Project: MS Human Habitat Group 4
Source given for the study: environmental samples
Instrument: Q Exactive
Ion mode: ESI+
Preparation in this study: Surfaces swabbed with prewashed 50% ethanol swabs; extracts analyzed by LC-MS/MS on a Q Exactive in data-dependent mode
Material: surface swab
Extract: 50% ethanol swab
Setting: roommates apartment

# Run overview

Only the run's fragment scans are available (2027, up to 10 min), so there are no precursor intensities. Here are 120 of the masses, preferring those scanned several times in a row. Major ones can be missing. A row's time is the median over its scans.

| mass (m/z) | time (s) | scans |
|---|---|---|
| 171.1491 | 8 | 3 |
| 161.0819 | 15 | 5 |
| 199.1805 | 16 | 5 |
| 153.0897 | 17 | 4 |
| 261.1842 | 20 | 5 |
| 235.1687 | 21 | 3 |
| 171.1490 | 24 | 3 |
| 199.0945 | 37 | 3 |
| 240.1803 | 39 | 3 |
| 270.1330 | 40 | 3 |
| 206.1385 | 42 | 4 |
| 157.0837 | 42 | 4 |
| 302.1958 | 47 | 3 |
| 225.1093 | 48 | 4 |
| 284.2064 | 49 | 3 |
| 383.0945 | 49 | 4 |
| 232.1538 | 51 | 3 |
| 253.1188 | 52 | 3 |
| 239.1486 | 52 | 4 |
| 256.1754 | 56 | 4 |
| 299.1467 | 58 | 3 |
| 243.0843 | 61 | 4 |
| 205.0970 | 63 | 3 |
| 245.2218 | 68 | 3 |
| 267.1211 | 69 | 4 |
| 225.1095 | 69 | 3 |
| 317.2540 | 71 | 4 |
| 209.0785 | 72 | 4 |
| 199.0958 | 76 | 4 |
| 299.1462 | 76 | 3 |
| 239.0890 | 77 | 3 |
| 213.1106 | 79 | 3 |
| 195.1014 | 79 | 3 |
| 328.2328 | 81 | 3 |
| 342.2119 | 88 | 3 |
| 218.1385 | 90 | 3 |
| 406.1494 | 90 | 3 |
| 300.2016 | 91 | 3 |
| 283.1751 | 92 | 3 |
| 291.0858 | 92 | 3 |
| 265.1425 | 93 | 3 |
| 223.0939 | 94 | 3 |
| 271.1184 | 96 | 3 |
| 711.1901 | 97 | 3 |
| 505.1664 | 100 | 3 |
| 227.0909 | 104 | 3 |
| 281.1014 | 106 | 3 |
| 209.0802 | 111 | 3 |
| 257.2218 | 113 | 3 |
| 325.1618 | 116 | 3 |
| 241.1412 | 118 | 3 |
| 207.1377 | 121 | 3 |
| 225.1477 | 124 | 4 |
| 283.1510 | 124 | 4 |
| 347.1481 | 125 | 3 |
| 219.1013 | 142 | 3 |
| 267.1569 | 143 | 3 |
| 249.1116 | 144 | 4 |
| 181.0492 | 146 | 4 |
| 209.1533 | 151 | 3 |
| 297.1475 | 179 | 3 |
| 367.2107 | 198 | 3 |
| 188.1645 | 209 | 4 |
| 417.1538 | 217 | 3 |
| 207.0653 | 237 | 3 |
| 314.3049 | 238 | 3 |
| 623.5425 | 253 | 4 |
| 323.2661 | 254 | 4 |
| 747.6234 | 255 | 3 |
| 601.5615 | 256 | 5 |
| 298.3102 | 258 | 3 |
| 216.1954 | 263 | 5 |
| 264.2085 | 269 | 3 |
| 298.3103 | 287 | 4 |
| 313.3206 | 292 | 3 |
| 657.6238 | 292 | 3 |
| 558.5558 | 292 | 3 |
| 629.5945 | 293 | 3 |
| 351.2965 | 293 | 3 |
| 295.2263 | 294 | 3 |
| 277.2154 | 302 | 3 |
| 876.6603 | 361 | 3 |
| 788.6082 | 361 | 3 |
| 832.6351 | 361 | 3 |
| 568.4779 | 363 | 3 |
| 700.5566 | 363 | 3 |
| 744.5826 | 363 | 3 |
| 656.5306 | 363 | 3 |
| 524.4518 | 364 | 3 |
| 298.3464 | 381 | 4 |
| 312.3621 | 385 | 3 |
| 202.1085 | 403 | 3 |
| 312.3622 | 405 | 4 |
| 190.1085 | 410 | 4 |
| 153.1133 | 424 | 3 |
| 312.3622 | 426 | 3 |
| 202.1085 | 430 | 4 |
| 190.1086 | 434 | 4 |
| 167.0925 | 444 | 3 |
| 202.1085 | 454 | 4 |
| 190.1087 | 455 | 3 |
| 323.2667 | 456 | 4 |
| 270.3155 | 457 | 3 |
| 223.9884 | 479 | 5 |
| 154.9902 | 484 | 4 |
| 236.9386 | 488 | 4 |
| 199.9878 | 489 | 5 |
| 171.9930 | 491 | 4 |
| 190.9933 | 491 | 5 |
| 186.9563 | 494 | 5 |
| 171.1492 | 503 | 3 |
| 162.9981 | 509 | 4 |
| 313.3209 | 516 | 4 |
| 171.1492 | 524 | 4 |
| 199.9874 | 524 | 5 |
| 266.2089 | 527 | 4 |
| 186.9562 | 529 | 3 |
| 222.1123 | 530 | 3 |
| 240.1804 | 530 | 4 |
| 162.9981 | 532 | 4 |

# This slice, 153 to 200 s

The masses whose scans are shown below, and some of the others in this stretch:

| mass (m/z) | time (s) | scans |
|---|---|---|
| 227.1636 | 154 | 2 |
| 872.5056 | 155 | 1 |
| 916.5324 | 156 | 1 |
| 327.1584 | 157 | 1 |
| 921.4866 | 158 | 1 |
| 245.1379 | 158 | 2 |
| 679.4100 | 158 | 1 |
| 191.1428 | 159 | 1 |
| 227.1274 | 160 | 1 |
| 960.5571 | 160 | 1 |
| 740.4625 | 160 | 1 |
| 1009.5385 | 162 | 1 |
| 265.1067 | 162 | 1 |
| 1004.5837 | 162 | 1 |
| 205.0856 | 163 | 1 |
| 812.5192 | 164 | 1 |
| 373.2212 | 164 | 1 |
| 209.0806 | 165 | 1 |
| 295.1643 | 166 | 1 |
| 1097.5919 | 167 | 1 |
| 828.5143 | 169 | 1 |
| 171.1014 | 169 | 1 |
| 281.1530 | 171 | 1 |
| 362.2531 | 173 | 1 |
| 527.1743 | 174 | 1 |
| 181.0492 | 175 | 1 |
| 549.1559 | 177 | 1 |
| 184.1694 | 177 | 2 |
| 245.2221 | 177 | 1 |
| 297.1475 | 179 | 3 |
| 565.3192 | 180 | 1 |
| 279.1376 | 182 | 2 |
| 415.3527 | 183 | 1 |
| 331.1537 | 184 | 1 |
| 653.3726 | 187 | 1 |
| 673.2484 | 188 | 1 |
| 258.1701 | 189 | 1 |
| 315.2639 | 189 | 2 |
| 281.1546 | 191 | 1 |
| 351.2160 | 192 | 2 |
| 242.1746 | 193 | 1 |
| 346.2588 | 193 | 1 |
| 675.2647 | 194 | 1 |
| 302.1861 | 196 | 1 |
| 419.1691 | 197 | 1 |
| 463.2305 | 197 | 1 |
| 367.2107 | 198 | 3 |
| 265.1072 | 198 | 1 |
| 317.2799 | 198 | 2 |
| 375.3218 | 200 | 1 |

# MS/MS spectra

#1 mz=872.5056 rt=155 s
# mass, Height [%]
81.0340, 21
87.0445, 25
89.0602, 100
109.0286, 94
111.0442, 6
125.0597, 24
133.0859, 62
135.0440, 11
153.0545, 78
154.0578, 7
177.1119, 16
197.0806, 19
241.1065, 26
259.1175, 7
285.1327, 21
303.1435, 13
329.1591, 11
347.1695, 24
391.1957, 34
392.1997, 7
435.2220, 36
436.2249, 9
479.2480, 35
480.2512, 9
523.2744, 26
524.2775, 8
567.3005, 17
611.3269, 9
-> Low-mass fragments fit 153.0545 C8H9O3+, 133.0859 C6H13O3+, 125.0597 C7H9O2+, 111.0442 C6H7O2+, 109.0286 C6H5O2+, 89.0602 C4H9O2+, 87.0445 C4H7O2+, 81.0340 C5H5O+. Commonly read as 133.0859 (polyethylene glycol unit), 89.0602 (polyethylene glycol unit), though other structures fit.

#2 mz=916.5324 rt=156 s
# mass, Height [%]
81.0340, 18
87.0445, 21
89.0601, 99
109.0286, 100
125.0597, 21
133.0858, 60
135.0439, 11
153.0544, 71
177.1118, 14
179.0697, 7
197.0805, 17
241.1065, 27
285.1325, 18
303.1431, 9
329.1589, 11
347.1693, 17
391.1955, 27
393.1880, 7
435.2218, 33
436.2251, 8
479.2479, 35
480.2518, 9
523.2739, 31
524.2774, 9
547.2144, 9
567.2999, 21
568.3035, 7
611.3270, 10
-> Low-mass fragments fit 153.0544 C8H9O3+, 133.0858 C6H13O3+, 125.0597 C7H9O2+, 109.0286 C6H5O2+, 89.0601 C4H9O2+, 87.0445 C4H7O2+, 81.0340 C5H5O+. Commonly read as 133.0858 (polyethylene glycol unit), 89.0601 (polyethylene glycol unit), though other structures fit.

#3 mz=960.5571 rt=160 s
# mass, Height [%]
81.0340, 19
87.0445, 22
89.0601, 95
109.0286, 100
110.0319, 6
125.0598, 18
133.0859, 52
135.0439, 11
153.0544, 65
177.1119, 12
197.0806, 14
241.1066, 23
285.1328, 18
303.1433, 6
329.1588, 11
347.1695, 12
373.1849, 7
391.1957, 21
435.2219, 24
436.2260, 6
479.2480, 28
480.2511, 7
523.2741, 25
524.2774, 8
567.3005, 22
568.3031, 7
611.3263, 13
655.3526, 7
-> Low-mass fragments fit 153.0544 C8H9O3+, 133.0859 C6H13O3+, 125.0598 C7H9O2+, 109.0286 C6H5O2+, 89.0601 C4H9O2+, 87.0445 C4H7O2+, 81.0340 C5H5O+. Commonly read as 133.0859 (polyethylene glycol unit), 89.0601 (polyethylene glycol unit), though other structures fit.

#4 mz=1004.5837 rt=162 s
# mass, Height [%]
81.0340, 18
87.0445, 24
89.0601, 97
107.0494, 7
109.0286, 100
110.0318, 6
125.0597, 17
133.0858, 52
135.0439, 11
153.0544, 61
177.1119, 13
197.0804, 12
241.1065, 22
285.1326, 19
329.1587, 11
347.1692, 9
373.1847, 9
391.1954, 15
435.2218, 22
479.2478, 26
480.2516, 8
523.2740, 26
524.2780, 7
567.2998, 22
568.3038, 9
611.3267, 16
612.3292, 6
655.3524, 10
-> Low-mass fragments fit 153.0544 C8H9O3+, 133.0858 C6H13O3+, 125.0597 C7H9O2+, 109.0286 C6H5O2+, 107.0494 C7H7O+, 89.0601 C4H9O2+, 87.0445 C4H7O2+, 81.0340 C5H5O+. Commonly read as 133.0858 (polyethylene glycol unit), 89.0601 (polyethylene glycol unit), though other structures fit.

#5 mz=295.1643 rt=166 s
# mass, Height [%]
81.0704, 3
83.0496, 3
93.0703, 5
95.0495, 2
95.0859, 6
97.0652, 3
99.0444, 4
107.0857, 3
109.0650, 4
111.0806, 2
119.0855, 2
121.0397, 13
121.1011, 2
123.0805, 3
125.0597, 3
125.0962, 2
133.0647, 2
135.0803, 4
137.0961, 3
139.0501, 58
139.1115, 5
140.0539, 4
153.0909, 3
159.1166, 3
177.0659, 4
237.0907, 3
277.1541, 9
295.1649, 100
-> Ion C15H23N2O4+, likely [M+H]+ of C15H22N2O4; structure open.
Peaks: m/z 81.0704 C6H9+; m/z 83.0496 C5H7O+; m/z 93.0703 C7H9+; m/z 95.0495 C6H7O+; m/z 95.0859 C7H11+; m/z 97.0652 C6H9O+; m/z 99.0444 C5H7O2+; m/z 107.0857 C8H11+; m/z 109.0650 C7H9O+; m/z 111.0806 C7H11O+; m/z 121.0397 C6H5N2O+; m/z 123.0805 C8H11O+; m/z 125.0597 C7H9O2+; m/z 133.0647 C9H9O+; m/z 135.0803 C9H11O+; m/z 137.0961 C9H13O+; m/z 139.0501 C6H7N2O2+; m/z 139.1115 C9H15O+; m/z 153.0909 C9H13O2+; m/z 159.1166 C12H15+; m/z 177.0659 C9H9N2O2+; m/z 277.1541 C15H21N2O3+; m/z 295.1649 C15H23N2O4+ (precursor)

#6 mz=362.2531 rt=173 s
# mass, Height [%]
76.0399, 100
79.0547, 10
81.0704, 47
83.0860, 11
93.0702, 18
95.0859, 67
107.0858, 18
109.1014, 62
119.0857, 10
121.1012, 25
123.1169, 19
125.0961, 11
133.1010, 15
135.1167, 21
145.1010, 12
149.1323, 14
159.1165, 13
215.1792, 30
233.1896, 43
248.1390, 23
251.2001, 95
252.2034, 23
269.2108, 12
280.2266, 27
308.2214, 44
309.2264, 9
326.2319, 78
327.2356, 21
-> Ion C18H36NO6+, likely [M+H]+ of C18H35NO6; structure open. Class: Carboxylic acids and derivatives.
Peaks: m/z 76.0399 C2H6NO2+; m/z 79.0547 C6H7+; m/z 81.0704 C6H9+; m/z 83.0860 C6H11+; m/z 93.0702 C7H9+; m/z 95.0859 C7H11+; m/z 107.0858 C8H11+; m/z 109.1014 C8H13+; m/z 119.0857 C9H11+; m/z 121.1012 C9H13+; m/z 123.1169 C9H15+; m/z 125.0961 C8H13O+; m/z 133.1010 C10H13+; m/z 135.1167 C10H15+; m/z 145.1010 C11H13+; m/z 149.1323 C11H17+; m/z 159.1165 C12H15+; m/z 215.1792 C16H23+; m/z 233.1896 C16H25O+; m/z 251.2001 C16H27O2+; m/z 269.2108 C16H29O3+; m/z 280.2266 C17H30NO2+; m/z 308.2214 C18H30NO3+; m/z 326.2319 C18H32NO4+
Candidates for C18H35NO6 [M+H]+, with the chance of each: O=C(O)CNC(=O)CCCCCCCC(O)C(O)CCCCCCO (in silico): 0.16; none of these: 0.84

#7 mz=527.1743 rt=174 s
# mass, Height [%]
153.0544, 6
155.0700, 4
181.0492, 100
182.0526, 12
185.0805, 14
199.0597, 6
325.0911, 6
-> [M+H]+ of C24H30O13; a weak lead is COc1cc(C(=O)OCC2OC(Oc3cc(OC)c(OC)c(OC)c3)C(O)C(O)C2O)cc(OC)c1O or something close to it. Class: Tannins.
Peaks: m/z 153.0544 C8H9O3+; m/z 155.0700 C8H11O3+; m/z 181.0492 C9H9O4+; m/z 185.0805 C9H13O4+; m/z 199.0597 C9H11O5+; m/z 325.0911 C15H17O8+
Candidates for C24H30O13 [M+H]+, with the chance of each: COc1cc(C(=O)OCC2OC(Oc3cc(OC)c(OC)c(OC)c3)C(O)C(O)C2O)cc(OC)c1O: 0.12; COc1cc(OC)c(OC2OC(COC(=O)c3cc(OC)c(O)c(OC)c3)C(O)C(O)C2O)c(OC)c1 (in silico): 0.04; none of these: 0.84

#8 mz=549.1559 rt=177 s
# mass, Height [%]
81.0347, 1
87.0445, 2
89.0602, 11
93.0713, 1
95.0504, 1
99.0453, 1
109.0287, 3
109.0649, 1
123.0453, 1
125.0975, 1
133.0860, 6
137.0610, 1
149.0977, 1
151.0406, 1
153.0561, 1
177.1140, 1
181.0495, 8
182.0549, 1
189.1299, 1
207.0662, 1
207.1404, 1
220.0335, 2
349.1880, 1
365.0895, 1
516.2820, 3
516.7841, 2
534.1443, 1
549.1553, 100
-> Comes out with scan 7, and the two masses fit one molecule, C24H30O13, as [M+H]+ there and [M+Na]+ here. The ion is then C24H30NaO13+.
Peaks: m/z 87.0445 C4H7O2+; m/z 89.0602 C4H9O2+; m/z 109.0287 C6H5O2+; m/z 109.0649 C7H9O+; m/z 133.0860 C6H13O3+; m/z 181.0495 C9H9O4+; m/z 207.0662 C11H11O4+; m/z 220.0335 C9H9NaO5+•; m/z 549.1553 C24H30NaO13+ (precursor)

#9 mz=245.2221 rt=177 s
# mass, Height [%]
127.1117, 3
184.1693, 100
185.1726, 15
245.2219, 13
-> Tentatively N,N-dimethyl-3-(octanoylamino)propan-1-amine oxide, CCCCCCCC(=O)NCCC[N+](C)(C)[O-] (C13H28N2O2, [M+H]+).
Peaks: m/z 184.1693 C11H22NO+; m/z 245.2219 C13H29N2O2+ (precursor)
Candidates for C13H28N2O2 [M+H]+, with the chance of each: N,N-dimethyl-3-(octanoylamino)propan-1-amine oxide, CCCCCCCC(=O)NCCC[N+](C)(C)[O-]: 0.51; none of these: 0.49

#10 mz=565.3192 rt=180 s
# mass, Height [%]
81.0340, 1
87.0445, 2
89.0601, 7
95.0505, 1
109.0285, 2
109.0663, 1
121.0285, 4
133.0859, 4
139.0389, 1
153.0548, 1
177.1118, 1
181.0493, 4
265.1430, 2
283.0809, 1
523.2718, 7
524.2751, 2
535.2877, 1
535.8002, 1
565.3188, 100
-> Losses from the precursor: C3H6 to 523.2718. Low-mass fragments fit 153.0548 C8H9O3+, 139.0389 C7H7O3+, 133.0859 C6H13O3+, 109.0285 C6H5O2+, 89.0601 C4H9O2+, 87.0445 C4H7O2+, 81.0340 C5H5O+. Commonly read as 133.0859 (polyethylene glycol unit), 89.0601 (polyethylene glycol unit), though other structures fit. Tentative formulas, best first: C31H49O7S+ 0.14.

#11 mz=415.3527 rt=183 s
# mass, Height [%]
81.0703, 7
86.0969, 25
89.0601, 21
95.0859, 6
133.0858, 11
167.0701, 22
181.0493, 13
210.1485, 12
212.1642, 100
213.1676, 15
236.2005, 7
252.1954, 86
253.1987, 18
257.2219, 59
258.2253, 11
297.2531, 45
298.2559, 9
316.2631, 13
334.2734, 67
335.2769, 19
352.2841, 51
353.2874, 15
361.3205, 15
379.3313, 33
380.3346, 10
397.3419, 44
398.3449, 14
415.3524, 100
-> Tentative composition C23H47N2O4+.
Peaks: m/z 81.0703 C6H9+; m/z 86.0969 C5H12N+; m/z 95.0859 C7H11+; m/z 167.0701 C9H11O3+; m/z 210.1485 C12H20NO2+; m/z 212.1642 C12H22NO2+; m/z 257.2219 C14H29N2O2+; m/z 297.2531 C17H33N2O2+; m/z 316.2631 C21H34NO+; m/z 334.2734 C21H36NO2+; m/z 352.2841 C21H38NO3+; m/z 361.3205 C23H41N2O+; m/z 379.3313 C23H43N2O2+; m/z 397.3419 C23H45N2O3+; m/z 415.3524 C23H47N2O4+ (precursor)

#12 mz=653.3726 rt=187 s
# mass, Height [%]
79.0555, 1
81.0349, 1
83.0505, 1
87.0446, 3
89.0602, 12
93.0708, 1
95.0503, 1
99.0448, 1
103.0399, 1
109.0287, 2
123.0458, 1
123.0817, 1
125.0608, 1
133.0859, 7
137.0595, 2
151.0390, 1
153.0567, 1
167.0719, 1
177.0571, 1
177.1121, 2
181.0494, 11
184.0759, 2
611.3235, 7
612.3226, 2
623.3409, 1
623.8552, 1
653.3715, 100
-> Low-mass fragments fit 133.0859 C6H13O3+, 109.0287 C6H5O2+, 89.0602 C4H9O2+, 87.0446 C4H7O2+. Commonly read as 133.0859 (polyethylene glycol unit), 89.0602 (polyethylene glycol unit), though other structures fit.

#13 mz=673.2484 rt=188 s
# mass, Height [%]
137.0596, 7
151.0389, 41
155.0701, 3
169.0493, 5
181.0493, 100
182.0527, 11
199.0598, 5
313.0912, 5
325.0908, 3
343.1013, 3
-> The ion is C34H41O14+.
Peaks: m/z 137.0596 C8H9O2+; m/z 151.0389 C8H7O3+; m/z 169.0493 C8H9O4+; m/z 181.0493 C9H9O4+; m/z 199.0598 C9H11O5+; m/z 313.0912 C14H17O8+

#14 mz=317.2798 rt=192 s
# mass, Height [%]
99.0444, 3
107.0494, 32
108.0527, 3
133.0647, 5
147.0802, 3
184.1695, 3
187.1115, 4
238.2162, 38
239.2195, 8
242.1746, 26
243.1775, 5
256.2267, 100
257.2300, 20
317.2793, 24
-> Low-mass fragments fit 107.0494 C7H7O+. Tentative formulas, best first: C17H37N2O3+ 0.22.

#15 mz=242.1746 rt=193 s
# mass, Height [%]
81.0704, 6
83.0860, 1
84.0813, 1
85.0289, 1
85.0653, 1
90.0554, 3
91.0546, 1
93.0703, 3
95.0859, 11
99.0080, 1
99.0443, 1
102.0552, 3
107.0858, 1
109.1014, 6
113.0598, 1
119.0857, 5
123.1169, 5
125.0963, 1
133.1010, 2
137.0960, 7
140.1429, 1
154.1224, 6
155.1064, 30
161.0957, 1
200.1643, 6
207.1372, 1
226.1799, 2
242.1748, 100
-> The ion is C13H24NO3+.
Peaks: m/z 81.0704 C6H9+; m/z 83.0860 C6H11+; m/z 85.0289 C4H5O2+; m/z 91.0546 C7H7+; m/z 93.0703 C7H9+; m/z 95.0859 C7H11+; m/z 99.0443 C5H7O2+; m/z 107.0858 C8H11+; m/z 109.1014 C8H13+; m/z 113.0598 C6H9O2+; m/z 119.0857 C9H11+; m/z 123.1169 C9H15+; m/z 133.1010 C10H13+; m/z 137.0960 C9H13O+; m/z 154.1224 C9H16NO+; m/z 155.1064 C9H15O2+; m/z 200.1643 C11H22NO2+; m/z 242.1748 C13H24NO3+ (precursor)

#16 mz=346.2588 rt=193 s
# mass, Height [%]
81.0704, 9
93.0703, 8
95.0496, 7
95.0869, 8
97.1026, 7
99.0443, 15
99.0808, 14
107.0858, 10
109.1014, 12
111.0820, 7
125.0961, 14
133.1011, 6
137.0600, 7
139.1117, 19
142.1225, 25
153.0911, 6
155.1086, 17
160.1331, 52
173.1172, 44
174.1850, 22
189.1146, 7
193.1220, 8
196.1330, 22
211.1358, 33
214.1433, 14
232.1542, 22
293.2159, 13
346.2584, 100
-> Ion C18H36NO5+, likely [M+H]+ of C18H35NO5; structure open.
Peaks: m/z 81.0704 C6H9+; m/z 93.0703 C7H9+; m/z 95.0496 C6H7O+; m/z 99.0443 C5H7O2+; m/z 99.0808 C6H11O+; m/z 107.0858 C8H11+; m/z 109.1014 C8H13+; m/z 125.0961 C8H13O+; m/z 133.1011 C10H13+; m/z 137.0600 C8H9O2+; m/z 139.1117 C9H15O+; m/z 142.1225 C8H16NO+; m/z 153.0911 C9H13O2+; m/z 160.1331 C8H18NO2+; m/z 173.1172 C9H17O3+; m/z 174.1850 C10H24NO+; m/z 189.1146 C12H15NO+•; m/z 214.1433 C11H20NO3+; m/z 232.1542 C11H22NO4+; m/z 346.2584 C18H36NO5+ (precursor)

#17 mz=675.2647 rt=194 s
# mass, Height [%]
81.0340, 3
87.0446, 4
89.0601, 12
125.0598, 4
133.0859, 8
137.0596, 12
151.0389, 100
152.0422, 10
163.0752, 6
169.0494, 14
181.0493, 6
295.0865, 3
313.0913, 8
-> [M+H]+ of C34H42O14; a weak lead is COc1cc(CC(CO)C(CO)Cc2ccc(OC3OC(COC(=O)c4ccc(O)c(OC)c4)C(O)C(O)C3O)c(OC)c2)ccc1O or something close to it. Class: Lignan glycosides.
Peaks: m/z 89.0601 C4H9O2+; m/z 133.0859 C6H13O3+; m/z 137.0596 C8H9O2+; m/z 151.0389 C8H7O3+; m/z 163.0752 C10H11O2+; m/z 169.0494 C8H9O4+; m/z 181.0493 C9H9O4+; m/z 313.0913 C14H17O8+
Candidates for C34H42O14 [M+H]+, with the chance of each: COc1cc(CC(CO)C(CO)Cc2ccc(OC3OC(COC(=O)c4ccc(O)c(OC)c4)C(O)C(O)C3O)c(OC)c2)ccc1O: 0.41; none of these: 0.59

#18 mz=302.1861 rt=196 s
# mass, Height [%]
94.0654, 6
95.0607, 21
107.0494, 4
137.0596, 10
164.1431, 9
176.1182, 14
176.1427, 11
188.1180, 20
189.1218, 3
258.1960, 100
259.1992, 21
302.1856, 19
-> Formula only (level 4): C17H23N3O2, [M+H]+.
Peaks: m/z 94.0654 C6H8N+; m/z 95.0607 C5H7N2+; m/z 137.0596 C8H9O2+; m/z 164.1431 C11H18N+; m/z 176.1182 C10H14N3+; m/z 176.1427 C12H18N+; m/z 188.1180 C11H14N3+; m/z 258.1960 C16H24N3+; m/z 302.1856 C17H24N3O2+ (precursor)

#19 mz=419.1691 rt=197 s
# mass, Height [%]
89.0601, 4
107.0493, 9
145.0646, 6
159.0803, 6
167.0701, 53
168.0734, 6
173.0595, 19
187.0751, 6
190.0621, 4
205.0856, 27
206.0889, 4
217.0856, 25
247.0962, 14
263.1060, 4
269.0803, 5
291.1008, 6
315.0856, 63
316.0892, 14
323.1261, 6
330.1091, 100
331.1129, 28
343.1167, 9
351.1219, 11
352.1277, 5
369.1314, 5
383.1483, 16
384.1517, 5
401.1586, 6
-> Likely syringaresinol, COc1cc(C2OCC3C(c4cc(OC)c(O)c(OC)c4)OCC23)cc(OC)c1O or a close isomer (C22H26O8, [M+H]+).
Peaks: m/z 89.0601 C4H9O2+; m/z 107.0493 C7H7O+; m/z 145.0646 C10H9O+; m/z 159.0803 C11H11O+; m/z 167.0701 C9H11O3+; m/z 173.0595 C11H9O2+; m/z 187.0751 C12H11O2+; m/z 205.0856 C12H13O3+; m/z 217.0856 C13H13O3+; m/z 247.0962 C14H15O4+; m/z 269.0803 C16H13O4+; m/z 291.1008 C19H15O3+; m/z 315.0856 C17H15O6+; m/z 330.1091 C18H18O6+•; m/z 343.1167 C19H19O6+; m/z 351.1219 C21H19O5+; m/z 383.1483 C22H23O6+; m/z 401.1586 C22H25O7+
Candidates for C22H26O8 [M+H]+, with the chance of each: syringaresinol, COc1cc(C2OCC3C(c4cc(OC)c(O)c(OC)c4)OCC23)cc(OC)c1O: 0.33; none of these: 0.67

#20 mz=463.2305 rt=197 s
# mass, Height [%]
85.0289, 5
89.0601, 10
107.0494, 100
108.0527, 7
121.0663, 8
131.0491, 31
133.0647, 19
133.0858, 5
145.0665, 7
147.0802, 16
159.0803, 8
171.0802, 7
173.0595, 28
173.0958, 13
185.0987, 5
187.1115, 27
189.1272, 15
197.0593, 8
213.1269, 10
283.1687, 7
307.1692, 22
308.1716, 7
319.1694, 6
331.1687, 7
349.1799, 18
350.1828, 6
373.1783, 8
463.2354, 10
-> Tentative: 2-[1,7-bis(4-hydroxyphenyl)heptan-3-yloxy]-6-(hydroxymethyl)oxane-3,4,5-triol (C25H34O8, [M+H]+), OCC1OC(OC(CCCCc2ccc(O)cc2)CCc2ccc(O)cc2)C(O)C(O)C1O, or a close isomer. Compound class: Phenylpropanoids and polyketides / Diarylheptanoids.
Peaks: m/z 85.0289 C4H5O2+; m/z 107.0494 C7H7O+; m/z 131.0491 C9H7O+; m/z 133.0647 C9H9O+; m/z 147.0802 C10H11O+; m/z 159.0803 C11H11O+; m/z 171.0802 C12H11O+; m/z 173.0595 C11H9O2+; m/z 173.0958 C12H13O+; m/z 187.1115 C13H15O+; m/z 189.1272 C13H17O+; m/z 197.0593 C13H9O2+; m/z 213.1269 C15H17O+; m/z 283.1687 C19H23O2+; m/z 319.1694 C22H23O2+; m/z 349.1799 C23H25O3+; m/z 463.2354 C25H35O8+ (precursor)

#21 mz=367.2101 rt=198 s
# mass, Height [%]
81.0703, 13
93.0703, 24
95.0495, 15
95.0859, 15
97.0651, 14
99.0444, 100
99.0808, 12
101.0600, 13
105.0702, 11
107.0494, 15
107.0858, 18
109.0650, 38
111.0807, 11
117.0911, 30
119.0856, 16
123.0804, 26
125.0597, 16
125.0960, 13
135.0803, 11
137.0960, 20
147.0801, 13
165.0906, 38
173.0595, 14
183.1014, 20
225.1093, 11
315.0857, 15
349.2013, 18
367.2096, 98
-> Tentative composition C20H31O6+. This scan alone may not settle the call.
Peaks: m/z 81.0703 C6H9+; m/z 93.0703 C7H9+; m/z 95.0495 C6H7O+; m/z 95.0859 C7H11+; m/z 97.0651 C6H9O+; m/z 99.0444 C5H7O2+; m/z 99.0808 C6H11O+; m/z 101.0600 C5H9O2+; m/z 105.0702 C8H9+; m/z 107.0494 C7H7O+; m/z 107.0858 C8H11+; m/z 109.0650 C7H9O+; m/z 111.0807 C7H11O+; m/z 117.0911 C6H13O2+; m/z 119.0856 C9H11+; m/z 123.0804 C8H11O+; m/z 125.0597 C7H9O2+; m/z 125.0960 C8H13O+; m/z 135.0803 C9H11O+; m/z 137.0960 C9H13O+; m/z 147.0801 C10H11O+; m/z 165.0906 C10H13O2+; m/z 173.0595 C11H9O2+; m/z 183.1014 C10H15O3+; m/z 349.2013 C20H29O5+; m/z 367.2096 C20H31O6+ (precursor)

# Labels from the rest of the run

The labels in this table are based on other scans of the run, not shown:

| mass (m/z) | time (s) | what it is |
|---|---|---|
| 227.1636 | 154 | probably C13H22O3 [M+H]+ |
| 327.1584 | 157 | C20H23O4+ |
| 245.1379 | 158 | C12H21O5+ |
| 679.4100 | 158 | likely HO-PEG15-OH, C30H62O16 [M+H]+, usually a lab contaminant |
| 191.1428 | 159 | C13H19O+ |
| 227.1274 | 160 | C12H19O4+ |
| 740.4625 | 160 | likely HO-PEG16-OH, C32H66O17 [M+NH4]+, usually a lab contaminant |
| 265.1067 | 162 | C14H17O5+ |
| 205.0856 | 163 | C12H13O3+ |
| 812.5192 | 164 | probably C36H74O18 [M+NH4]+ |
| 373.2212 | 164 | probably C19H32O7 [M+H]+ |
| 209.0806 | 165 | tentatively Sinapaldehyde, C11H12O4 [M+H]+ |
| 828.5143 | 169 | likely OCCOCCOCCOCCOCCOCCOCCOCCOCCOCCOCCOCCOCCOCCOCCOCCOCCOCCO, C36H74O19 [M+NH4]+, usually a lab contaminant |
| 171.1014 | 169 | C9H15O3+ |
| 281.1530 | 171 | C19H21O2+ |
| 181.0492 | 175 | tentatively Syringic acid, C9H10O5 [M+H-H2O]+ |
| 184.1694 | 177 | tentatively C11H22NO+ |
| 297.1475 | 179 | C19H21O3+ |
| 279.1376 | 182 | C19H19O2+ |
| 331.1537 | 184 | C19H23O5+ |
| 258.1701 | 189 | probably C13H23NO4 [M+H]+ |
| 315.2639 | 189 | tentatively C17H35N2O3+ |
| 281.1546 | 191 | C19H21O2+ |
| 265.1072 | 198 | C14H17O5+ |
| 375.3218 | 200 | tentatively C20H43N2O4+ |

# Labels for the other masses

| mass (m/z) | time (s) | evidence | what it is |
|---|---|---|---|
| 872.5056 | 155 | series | probably an ethoxylated polymer, in a series with steps of C2H4O |
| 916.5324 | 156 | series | probably an ethoxylated polymer, in a series with steps of C2H4O |
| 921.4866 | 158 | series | probably an ethoxylated polymer, in a series with steps of C2H4O |
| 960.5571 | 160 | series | probably an ethoxylated polymer, in a series with steps of C2H4O |
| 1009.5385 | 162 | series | probably an ethoxylated polymer, in a series with steps of C2H4O |
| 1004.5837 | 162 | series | probably an ethoxylated polymer, in a series with steps of C2H4O |
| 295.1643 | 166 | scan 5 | probably C15H22N2O4 [M+H]+ |
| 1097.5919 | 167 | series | probably an ethoxylated polymer, in a series with steps of C2H4O |
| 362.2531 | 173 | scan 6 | probably C18H35NO6 [M+H]+ |
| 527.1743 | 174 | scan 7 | tentatively COc1cc(C(=O)OCC2OC(Oc3cc(OC)c(OC)c(OC)c3)C(O)C(O)C2O)cc(OC)c1O or an isomer, C24H30O13 [M+H]+ |
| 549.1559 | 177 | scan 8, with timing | probably [M+Na]+ of the molecule that gives 527.1743 (C24H30O13) |
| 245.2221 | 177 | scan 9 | tentatively N,N-dimethyl-3-(octanoylamino)propan-1-amine oxide, C13H28N2O2 [M+H]+, usually a lab contaminant |
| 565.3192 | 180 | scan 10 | not assigned |
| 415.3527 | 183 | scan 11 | tentatively C23H47N2O4+ |
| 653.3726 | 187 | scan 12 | not assigned |
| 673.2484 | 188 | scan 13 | C34H41O14+ |
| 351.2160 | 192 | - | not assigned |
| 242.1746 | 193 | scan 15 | C13H24NO3+ |
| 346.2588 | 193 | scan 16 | probably C18H35NO5 [M+H]+ |
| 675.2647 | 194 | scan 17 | tentatively COc1cc(CC(CO)C(CO)Cc2ccc(OC3OC(COC(=O)c4ccc(O)c(OC)c4)C(O)C(O)C3O)c(OC)c2)ccc1O or an isomer, C34H42O14 [M+H]+ |
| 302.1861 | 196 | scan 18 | probably C17H23N3O2 [M+H]+ |
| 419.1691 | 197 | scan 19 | likely syringaresinol or an isomer, C22H26O8 [M+H]+ |
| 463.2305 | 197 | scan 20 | tentatively 2-[1,7-bis(4-hydroxyphenyl)heptan-3-yloxy]-6-(hydroxymethyl)oxane-3,4,5-triol or an isomer, C25H34O8 [M+H]+ |
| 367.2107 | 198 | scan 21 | tentatively C20H31O6+ |
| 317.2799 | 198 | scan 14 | not assigned |

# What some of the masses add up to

- At 174 s, 2 masses probably come from one molecule, tentatively COc1cc(C(=O)OCC2OC(Oc3cc(OC)c(OC)c(OC)c3)C(O)C(O)C2O)cc(OC)c1O or an isomer (C24H30O13): 527.1743 [M+H]+ and 549.1559 [M+Na]+.